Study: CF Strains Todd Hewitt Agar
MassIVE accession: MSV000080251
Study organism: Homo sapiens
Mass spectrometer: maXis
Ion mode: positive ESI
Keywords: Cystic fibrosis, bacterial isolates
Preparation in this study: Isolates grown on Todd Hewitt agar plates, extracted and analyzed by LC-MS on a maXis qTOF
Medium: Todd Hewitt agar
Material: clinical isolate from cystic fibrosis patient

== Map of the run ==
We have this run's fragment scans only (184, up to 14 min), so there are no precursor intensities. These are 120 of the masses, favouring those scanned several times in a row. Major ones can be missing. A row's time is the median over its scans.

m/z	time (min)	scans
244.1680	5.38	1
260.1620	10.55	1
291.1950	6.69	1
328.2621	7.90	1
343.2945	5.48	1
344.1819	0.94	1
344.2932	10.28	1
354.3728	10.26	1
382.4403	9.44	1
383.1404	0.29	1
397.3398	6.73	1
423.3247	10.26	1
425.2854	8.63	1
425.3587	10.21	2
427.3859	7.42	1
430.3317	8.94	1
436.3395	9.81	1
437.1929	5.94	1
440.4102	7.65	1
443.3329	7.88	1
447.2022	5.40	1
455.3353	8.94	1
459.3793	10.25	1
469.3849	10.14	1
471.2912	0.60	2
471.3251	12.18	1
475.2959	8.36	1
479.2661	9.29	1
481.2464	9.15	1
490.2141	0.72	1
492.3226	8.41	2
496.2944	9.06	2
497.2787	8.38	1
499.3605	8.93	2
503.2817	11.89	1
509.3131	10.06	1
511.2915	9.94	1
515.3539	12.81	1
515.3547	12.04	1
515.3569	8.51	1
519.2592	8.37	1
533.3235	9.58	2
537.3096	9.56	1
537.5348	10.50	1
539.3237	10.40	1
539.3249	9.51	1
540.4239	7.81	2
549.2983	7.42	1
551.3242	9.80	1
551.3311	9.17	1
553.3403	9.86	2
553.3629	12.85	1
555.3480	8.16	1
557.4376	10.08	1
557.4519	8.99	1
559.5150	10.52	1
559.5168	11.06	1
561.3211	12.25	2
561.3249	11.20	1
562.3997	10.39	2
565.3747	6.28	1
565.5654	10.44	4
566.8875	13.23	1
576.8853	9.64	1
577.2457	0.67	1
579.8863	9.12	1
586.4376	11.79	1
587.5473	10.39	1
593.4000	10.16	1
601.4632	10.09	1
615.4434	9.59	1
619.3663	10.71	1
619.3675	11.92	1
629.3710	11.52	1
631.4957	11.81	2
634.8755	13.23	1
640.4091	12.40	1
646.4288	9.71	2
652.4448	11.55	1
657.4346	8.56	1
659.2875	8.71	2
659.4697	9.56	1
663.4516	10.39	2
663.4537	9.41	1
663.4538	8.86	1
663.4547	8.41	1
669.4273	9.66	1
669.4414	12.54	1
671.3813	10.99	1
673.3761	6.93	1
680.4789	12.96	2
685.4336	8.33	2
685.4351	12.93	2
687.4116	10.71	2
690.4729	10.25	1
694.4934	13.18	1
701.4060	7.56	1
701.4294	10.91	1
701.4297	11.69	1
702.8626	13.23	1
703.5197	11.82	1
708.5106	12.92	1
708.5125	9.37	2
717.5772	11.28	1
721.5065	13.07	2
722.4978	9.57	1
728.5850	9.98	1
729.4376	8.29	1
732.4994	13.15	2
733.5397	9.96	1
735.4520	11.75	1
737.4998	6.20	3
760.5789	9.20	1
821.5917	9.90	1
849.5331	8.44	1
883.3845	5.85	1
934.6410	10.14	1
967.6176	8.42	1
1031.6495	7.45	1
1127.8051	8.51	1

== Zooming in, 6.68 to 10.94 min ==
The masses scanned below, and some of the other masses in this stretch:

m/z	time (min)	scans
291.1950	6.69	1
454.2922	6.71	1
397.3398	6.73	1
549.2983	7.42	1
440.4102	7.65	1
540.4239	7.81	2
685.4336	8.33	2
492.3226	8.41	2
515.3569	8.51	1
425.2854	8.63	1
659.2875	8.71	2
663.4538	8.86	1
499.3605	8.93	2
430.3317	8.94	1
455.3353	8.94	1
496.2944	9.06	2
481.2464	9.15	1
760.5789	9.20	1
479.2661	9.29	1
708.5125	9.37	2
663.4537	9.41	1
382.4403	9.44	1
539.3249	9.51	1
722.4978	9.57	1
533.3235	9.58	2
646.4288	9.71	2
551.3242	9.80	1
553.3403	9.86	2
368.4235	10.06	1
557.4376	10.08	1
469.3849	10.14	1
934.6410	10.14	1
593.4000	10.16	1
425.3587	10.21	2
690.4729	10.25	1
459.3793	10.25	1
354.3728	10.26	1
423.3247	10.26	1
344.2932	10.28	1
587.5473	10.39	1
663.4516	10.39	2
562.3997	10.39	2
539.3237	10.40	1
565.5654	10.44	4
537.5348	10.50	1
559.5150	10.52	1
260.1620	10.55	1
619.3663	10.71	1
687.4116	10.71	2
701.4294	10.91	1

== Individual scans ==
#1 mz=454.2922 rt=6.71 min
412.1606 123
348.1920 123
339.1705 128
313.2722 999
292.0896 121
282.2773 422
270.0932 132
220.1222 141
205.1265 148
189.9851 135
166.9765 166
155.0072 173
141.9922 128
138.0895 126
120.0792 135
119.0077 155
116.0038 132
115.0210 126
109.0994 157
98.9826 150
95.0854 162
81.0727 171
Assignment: Lipid: LPE 16:0 (C21H44NO7P, [M+H]+).
Fragment ions:
- 95.0854 C7H11+
- 98.9826 H4O4P+
- 120.0792 C8H10N+
- 138.0895 C8H12NO+
- 282.2773 C18H36NO+ loss of C3H9O6P
- 313.2722 C19H37O3+ loss of C2H8NO4P

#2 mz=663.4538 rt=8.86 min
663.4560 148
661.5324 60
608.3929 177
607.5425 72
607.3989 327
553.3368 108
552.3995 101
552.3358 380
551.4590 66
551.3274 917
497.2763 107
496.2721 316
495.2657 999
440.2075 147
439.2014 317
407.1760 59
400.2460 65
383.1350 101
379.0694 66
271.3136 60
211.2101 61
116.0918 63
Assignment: Tentative: Tris(2,4-di-tert-butylphenyl)phosphate (C42H63O4P, [M+H]+), CC(C)(C)c1ccc(OP(=O)(Oc2ccc(C(C)(C)C)cc2C(C)(C)C)Oc2ccc(C(C)(C)C)cc2C(C)(C)C)c(C(C)(C)C)c1, or a close isomer.
Fragment ions:
- 439.2014 C26H32O4P+
- 495.2657 C30H40O4P+ loss of C12H24
- 551.3274 C34H48O4P+ loss of C8H16
- 663.4560 C42H64O4P+ precursor

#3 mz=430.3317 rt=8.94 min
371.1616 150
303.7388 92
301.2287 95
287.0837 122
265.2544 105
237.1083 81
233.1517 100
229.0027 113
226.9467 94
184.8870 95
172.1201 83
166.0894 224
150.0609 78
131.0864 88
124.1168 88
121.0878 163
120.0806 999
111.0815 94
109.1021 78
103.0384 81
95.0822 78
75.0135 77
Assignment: Composition C27H44NO3+; not identified further.
Fragment ions:
- 103.0384 C4H7O3+
- 109.1021 C8H13+
- 120.0806 C8H10N+
- 131.0864 C10H11+
- 233.1517 C15H21O2+ loss of C12H23NO

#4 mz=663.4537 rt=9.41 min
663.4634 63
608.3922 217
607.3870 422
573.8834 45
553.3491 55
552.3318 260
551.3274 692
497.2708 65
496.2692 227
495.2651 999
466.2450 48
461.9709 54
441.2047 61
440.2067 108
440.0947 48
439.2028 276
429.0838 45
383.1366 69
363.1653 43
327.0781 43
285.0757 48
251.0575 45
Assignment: Tentative: Tris(2,4-di-tert-butylphenyl)phosphate (C42H63O4P, [M+H]+), CC(C)(C)c1ccc(OP(=O)(Oc2ccc(C(C)(C)C)cc2C(C)(C)C)Oc2ccc(C(C)(C)C)cc2C(C)(C)C)c(C(C)(C)C)c1, or a close isomer. Class: Organic acids and derivatives > Organic phosphoric acids and derivatives.
Fragment ions:
- 383.1366 C22H24O4P+
- 439.2028 C26H32O4P+
- 495.2651 C30H40O4P+ loss of C12H24
- 551.3274 C34H48O4P+ loss of C8H16
- 607.3870 C38H56O4P+ loss of C4H8

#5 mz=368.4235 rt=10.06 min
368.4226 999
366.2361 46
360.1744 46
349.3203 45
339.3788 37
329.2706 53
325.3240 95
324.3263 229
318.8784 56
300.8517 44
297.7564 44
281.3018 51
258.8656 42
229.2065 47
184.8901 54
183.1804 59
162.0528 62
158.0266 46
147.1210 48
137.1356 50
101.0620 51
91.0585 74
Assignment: Best ion formula, uncertain: C25H54N+. A better scan would help confirm this.

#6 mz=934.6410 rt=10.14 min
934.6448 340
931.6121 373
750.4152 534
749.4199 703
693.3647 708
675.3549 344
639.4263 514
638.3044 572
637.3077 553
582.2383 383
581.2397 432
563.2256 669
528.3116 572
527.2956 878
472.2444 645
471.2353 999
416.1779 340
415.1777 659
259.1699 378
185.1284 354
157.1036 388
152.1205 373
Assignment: Best ion formula, uncertain: C56H88NO10+. This ion alone may not settle the call.
Fragment ions:
- 259.1699 C17H23O2+
- 471.2353 C27H35O7+
- 472.2444 C30H34NO4+
- 527.2956 C31H43O7+
- 581.2397 C32H37O10+
- 639.4263 C39H59O7+
- 693.3647 C40H53O10+
- 749.4199 C44H61O10+ loss of C12H27N
- 750.4152 C43H60NO10+ loss of C13H28
- 934.6448 C56H88NO10+ precursor

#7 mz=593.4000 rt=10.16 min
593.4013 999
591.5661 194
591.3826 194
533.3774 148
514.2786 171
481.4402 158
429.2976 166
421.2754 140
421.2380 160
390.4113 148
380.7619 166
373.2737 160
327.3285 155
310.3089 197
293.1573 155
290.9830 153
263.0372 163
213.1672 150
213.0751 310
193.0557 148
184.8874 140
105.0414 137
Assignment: Best ion formula, uncertain: C32H58NaO8+. A better scan would help confirm this.

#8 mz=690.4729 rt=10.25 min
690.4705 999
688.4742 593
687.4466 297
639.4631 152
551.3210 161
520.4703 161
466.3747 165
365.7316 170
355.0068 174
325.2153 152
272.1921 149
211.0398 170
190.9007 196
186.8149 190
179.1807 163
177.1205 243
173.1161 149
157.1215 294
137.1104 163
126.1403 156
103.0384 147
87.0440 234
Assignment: Low-mass fragments fit 103.0384 C4H7O3+, 87.0440 C4H7O2+.

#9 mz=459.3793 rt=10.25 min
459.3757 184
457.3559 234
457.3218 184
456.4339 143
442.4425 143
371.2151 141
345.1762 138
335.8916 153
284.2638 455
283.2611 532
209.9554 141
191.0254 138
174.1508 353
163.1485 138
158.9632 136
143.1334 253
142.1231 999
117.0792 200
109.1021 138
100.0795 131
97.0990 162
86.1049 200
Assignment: Low-mass fragments fit 163.1485 C12H19+, 142.1231 C8H16NO+, 109.1021 C8H13+.

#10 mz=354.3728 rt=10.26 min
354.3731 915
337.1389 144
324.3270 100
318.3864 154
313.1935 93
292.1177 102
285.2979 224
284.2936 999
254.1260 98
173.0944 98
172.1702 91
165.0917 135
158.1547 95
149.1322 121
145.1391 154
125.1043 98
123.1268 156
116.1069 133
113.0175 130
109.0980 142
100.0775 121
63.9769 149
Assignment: Ion C23H48NO+, likely [M+H]+ of C23H47NO; structure open.

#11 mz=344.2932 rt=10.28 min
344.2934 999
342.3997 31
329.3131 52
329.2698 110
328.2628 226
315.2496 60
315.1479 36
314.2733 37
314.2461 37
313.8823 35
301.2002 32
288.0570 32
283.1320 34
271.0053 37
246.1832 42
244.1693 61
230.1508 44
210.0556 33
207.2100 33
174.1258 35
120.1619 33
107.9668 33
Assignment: Best ion formula, uncertain: C23H38NO+. A better scan would help confirm this.

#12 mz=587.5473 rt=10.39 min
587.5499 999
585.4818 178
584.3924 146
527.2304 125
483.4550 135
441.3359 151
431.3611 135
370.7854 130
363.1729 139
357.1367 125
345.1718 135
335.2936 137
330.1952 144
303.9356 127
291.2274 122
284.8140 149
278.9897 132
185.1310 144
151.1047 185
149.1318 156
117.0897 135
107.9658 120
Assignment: Best ion formula, uncertain: C36H72N2NaO2+. This ion alone may not settle the call. Some main peaks are unassigned, so the spectrum may be mixed.

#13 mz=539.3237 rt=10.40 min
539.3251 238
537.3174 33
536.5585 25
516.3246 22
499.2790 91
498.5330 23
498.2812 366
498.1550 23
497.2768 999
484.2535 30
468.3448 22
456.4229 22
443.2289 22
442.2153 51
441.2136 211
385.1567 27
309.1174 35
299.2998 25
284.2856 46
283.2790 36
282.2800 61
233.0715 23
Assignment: Ion C31H49NaO4P+, likely [M+Na]+ of C31H49O4P; structure open. Likely class: Organic phosphoric acids and derivatives. This ion alone may not settle the call.
Fragment ions:
- 441.2136 C24H35NaO4P+ loss of C7H14
- 497.2768 C28H43NaO4P+ loss of C3H6
- 539.3251 C31H49NaO4P+ precursor

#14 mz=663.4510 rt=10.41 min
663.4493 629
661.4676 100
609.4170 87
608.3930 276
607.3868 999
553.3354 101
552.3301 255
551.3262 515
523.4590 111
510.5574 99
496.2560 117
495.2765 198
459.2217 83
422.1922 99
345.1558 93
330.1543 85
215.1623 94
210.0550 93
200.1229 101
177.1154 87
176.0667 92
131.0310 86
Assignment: Ion C42H64O4P+, likely [M+H]+ of C42H63O4P; structure open. A better scan would help confirm this.
Fragment ions:
- 551.3262 C34H48O4P+ loss of C8H16
- 607.3868 C38H56O4P+ loss of C4H8
- 663.4493 C42H64O4P+ precursor
Chance of each structure for C42H63O4P [M+H]+:
- Tris(2,4-di-tert-butylphenyl)phosphate, CC(C)(C)c1ccc(OP(=O)(Oc2ccc(C(C)(C)C)cc2C(C)(C)C)Oc2ccc(C(C)(C)C)cc2C(C)(C)C)c(C(C)(C)C)c1 0.38
- tris(2,6-ditert-butylphenyl) phosphate, CC(C)(C)c1cccc(C(C)(C)C)c1OP(=O)(Oc1c(C(C)(C)C)cccc1C(C)(C)C)Oc1c(C(C)(C)C)cccc1C(C)(C)C 0.03
- tris(2,5-ditert-butylphenyl) phosphate, CC(C)(C)c1ccc(C(C)(C)C)c(OP(=O)(Oc2cc(C(C)(C)C)ccc2C(C)(C)C)Oc2cc(C(C)(C)C)ccc2C(C)(C)C)c1 0.03
- something else 0.56

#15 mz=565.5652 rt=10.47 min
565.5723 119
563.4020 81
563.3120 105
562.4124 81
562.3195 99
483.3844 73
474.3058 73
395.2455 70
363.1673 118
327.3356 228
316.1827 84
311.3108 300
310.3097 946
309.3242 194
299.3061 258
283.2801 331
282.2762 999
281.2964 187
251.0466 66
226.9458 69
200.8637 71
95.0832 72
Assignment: Best ion formula, uncertain: C36H73N2O2+.
Fragment ions:
- 281.2964 C18H37N2+
- 282.2762 C18H36NO+
- 299.3061 C18H39N2O+
- 309.3242 C20H41N2+
- 310.3097 C20H40NO+
- 327.3356 C20H43N2O+
Chance of each structure for C36H72N2O2 [M+H]+:
- N-[2-(hexadecanoylamino)ethyl]octadecanamide, CCCCCCCCCCCCCCCCCC(=O)NCCNC(=O)CCCCCCCCCCCCCCC 0.20
- N-[4-(hexadecanoylamino)butyl]hexadecanamide, CCCCCCCCCCCCCCCC(=O)NCCCCNC(=O)CCCCCCCCCCCCCCC 0.12
- something else 0.68

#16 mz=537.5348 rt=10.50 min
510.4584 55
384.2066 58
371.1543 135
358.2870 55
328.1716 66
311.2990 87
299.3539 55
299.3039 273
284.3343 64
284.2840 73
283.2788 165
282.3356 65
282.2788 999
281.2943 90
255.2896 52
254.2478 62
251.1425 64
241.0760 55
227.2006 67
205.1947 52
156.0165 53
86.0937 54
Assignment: Best ion formula, uncertain: C34H69N2O2+. Likely class: Fatty Acyls.
Fragment ions:
- 205.1947 C15H25+
- 227.2006 C14H27O2+
- 254.2478 C16H32NO+
- 281.2943 C18H37N2+
- 282.2788 C18H36NO+
- 299.3039 C18H39N2O+
Chance of each structure for C34H68N2O2 [M+H]+:
- N-[2-(hexadecanoylamino)ethyl]hexadecanamide, CCCCCCCCCCCCCCCC(=O)NCCNC(=O)CCCCCCCCCCCCCCC 0.38
- 2-hexyl-N-[2-(2-hexyldecanoylamino)ethyl]decanamide, CCCCCCCCC(CCCCCC)C(=O)NCCNC(=O)C(CCCCCC)CCCCCCCC 0.03
- something else 0.59

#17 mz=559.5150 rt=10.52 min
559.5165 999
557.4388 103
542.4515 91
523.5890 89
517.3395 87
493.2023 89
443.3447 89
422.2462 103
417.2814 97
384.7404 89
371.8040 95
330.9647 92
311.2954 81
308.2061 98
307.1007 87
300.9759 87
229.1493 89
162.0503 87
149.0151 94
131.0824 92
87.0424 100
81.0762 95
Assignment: Best ion formula, uncertain: C34H68N2NaO2+. This ion alone may not settle the call.

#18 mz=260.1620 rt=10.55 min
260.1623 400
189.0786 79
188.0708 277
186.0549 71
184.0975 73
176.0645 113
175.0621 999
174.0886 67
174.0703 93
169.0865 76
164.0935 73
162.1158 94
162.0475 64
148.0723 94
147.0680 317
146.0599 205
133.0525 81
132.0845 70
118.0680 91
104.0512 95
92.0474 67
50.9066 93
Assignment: Tentatively 2-heptyl-3-hydroxy-4(1H)-Quinolone, CCCCCCCc1nc2ccccc2c(O)c1O or a related isomer (C16H21NO2, [M+H]+). A better scan would help confirm this.
Fragment ions:
- 146.0599 C9H8NO+ loss of C7H14O
- 188.0708 C11H10NO2+ loss of C5H12
- 260.1623 C16H22NO2+ precursor
Chance of each structure for C16H21NO2 [M+H]+:
- 2-heptyl-3-hydroxy-4(1H)-Quinolone, CCCCCCCc1nc2ccccc2c(O)c1O 0.39
- something else 0.61

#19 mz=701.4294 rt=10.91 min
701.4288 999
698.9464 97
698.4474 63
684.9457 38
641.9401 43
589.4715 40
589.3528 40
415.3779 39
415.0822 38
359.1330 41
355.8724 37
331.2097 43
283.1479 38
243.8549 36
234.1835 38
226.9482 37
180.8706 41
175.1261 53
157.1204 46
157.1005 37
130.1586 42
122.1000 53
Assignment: Best ion formula, uncertain: C40H61O10+. A better scan would help confirm this.

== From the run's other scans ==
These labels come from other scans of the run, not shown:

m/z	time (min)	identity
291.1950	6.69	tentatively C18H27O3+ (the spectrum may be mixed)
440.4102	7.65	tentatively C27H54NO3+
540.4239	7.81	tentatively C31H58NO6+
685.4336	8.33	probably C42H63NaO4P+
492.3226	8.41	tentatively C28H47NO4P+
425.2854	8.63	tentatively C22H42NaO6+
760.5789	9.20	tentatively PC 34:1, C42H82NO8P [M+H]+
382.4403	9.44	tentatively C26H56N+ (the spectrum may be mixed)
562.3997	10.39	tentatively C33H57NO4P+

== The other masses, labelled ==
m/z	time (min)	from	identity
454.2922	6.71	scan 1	LPE 16:0, C21H44NO7P [M+H]+
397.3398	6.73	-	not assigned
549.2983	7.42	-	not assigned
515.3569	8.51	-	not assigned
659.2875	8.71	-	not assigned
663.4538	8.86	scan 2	tentatively Tris(2,4-di-tert-butylphenyl)phosphate or an isomer, C42H63O4P [M+H]+, usually a lab contaminant
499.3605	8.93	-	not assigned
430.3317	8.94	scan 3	C27H44NO3+
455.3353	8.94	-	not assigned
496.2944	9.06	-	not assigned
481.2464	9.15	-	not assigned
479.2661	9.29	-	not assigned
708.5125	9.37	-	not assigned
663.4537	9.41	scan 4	tentatively Tris(2,4-di-tert-butylphenyl)phosphate or an isomer, C42H63O4P [M+H]+, usually a lab contaminant
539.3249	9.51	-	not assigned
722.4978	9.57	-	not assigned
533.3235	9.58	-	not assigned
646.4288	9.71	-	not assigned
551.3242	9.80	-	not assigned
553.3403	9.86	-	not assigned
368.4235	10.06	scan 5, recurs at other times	tentatively C25H54N+ (perhaps background, or a peak's tail)
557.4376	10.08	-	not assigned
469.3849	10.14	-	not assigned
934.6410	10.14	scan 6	tentatively C56H88NO10+
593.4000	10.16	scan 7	tentatively C32H58NaO8+
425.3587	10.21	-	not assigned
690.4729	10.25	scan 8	not assigned
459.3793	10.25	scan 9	not assigned
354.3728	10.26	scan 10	probably C23H47NO [M+H]+
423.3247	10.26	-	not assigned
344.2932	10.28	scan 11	tentatively C23H38NO+
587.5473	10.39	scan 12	tentatively C36H72N2NaO2+ (the spectrum may be mixed)
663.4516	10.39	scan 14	probably C42H63O4P [M+H]+
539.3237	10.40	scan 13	probably C31H49O4P [M+Na]+
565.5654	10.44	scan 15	tentatively C36H73N2O2+
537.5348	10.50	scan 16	tentatively C34H69N2O2+
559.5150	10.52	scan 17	tentatively C34H68N2NaO2+
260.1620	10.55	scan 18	tentatively 2-heptyl-3-hydroxy-4(1H)-Quinolone or an isomer, C16H21NO2 [M+H]+
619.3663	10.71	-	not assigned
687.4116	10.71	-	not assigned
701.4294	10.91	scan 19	tentatively C40H61O10+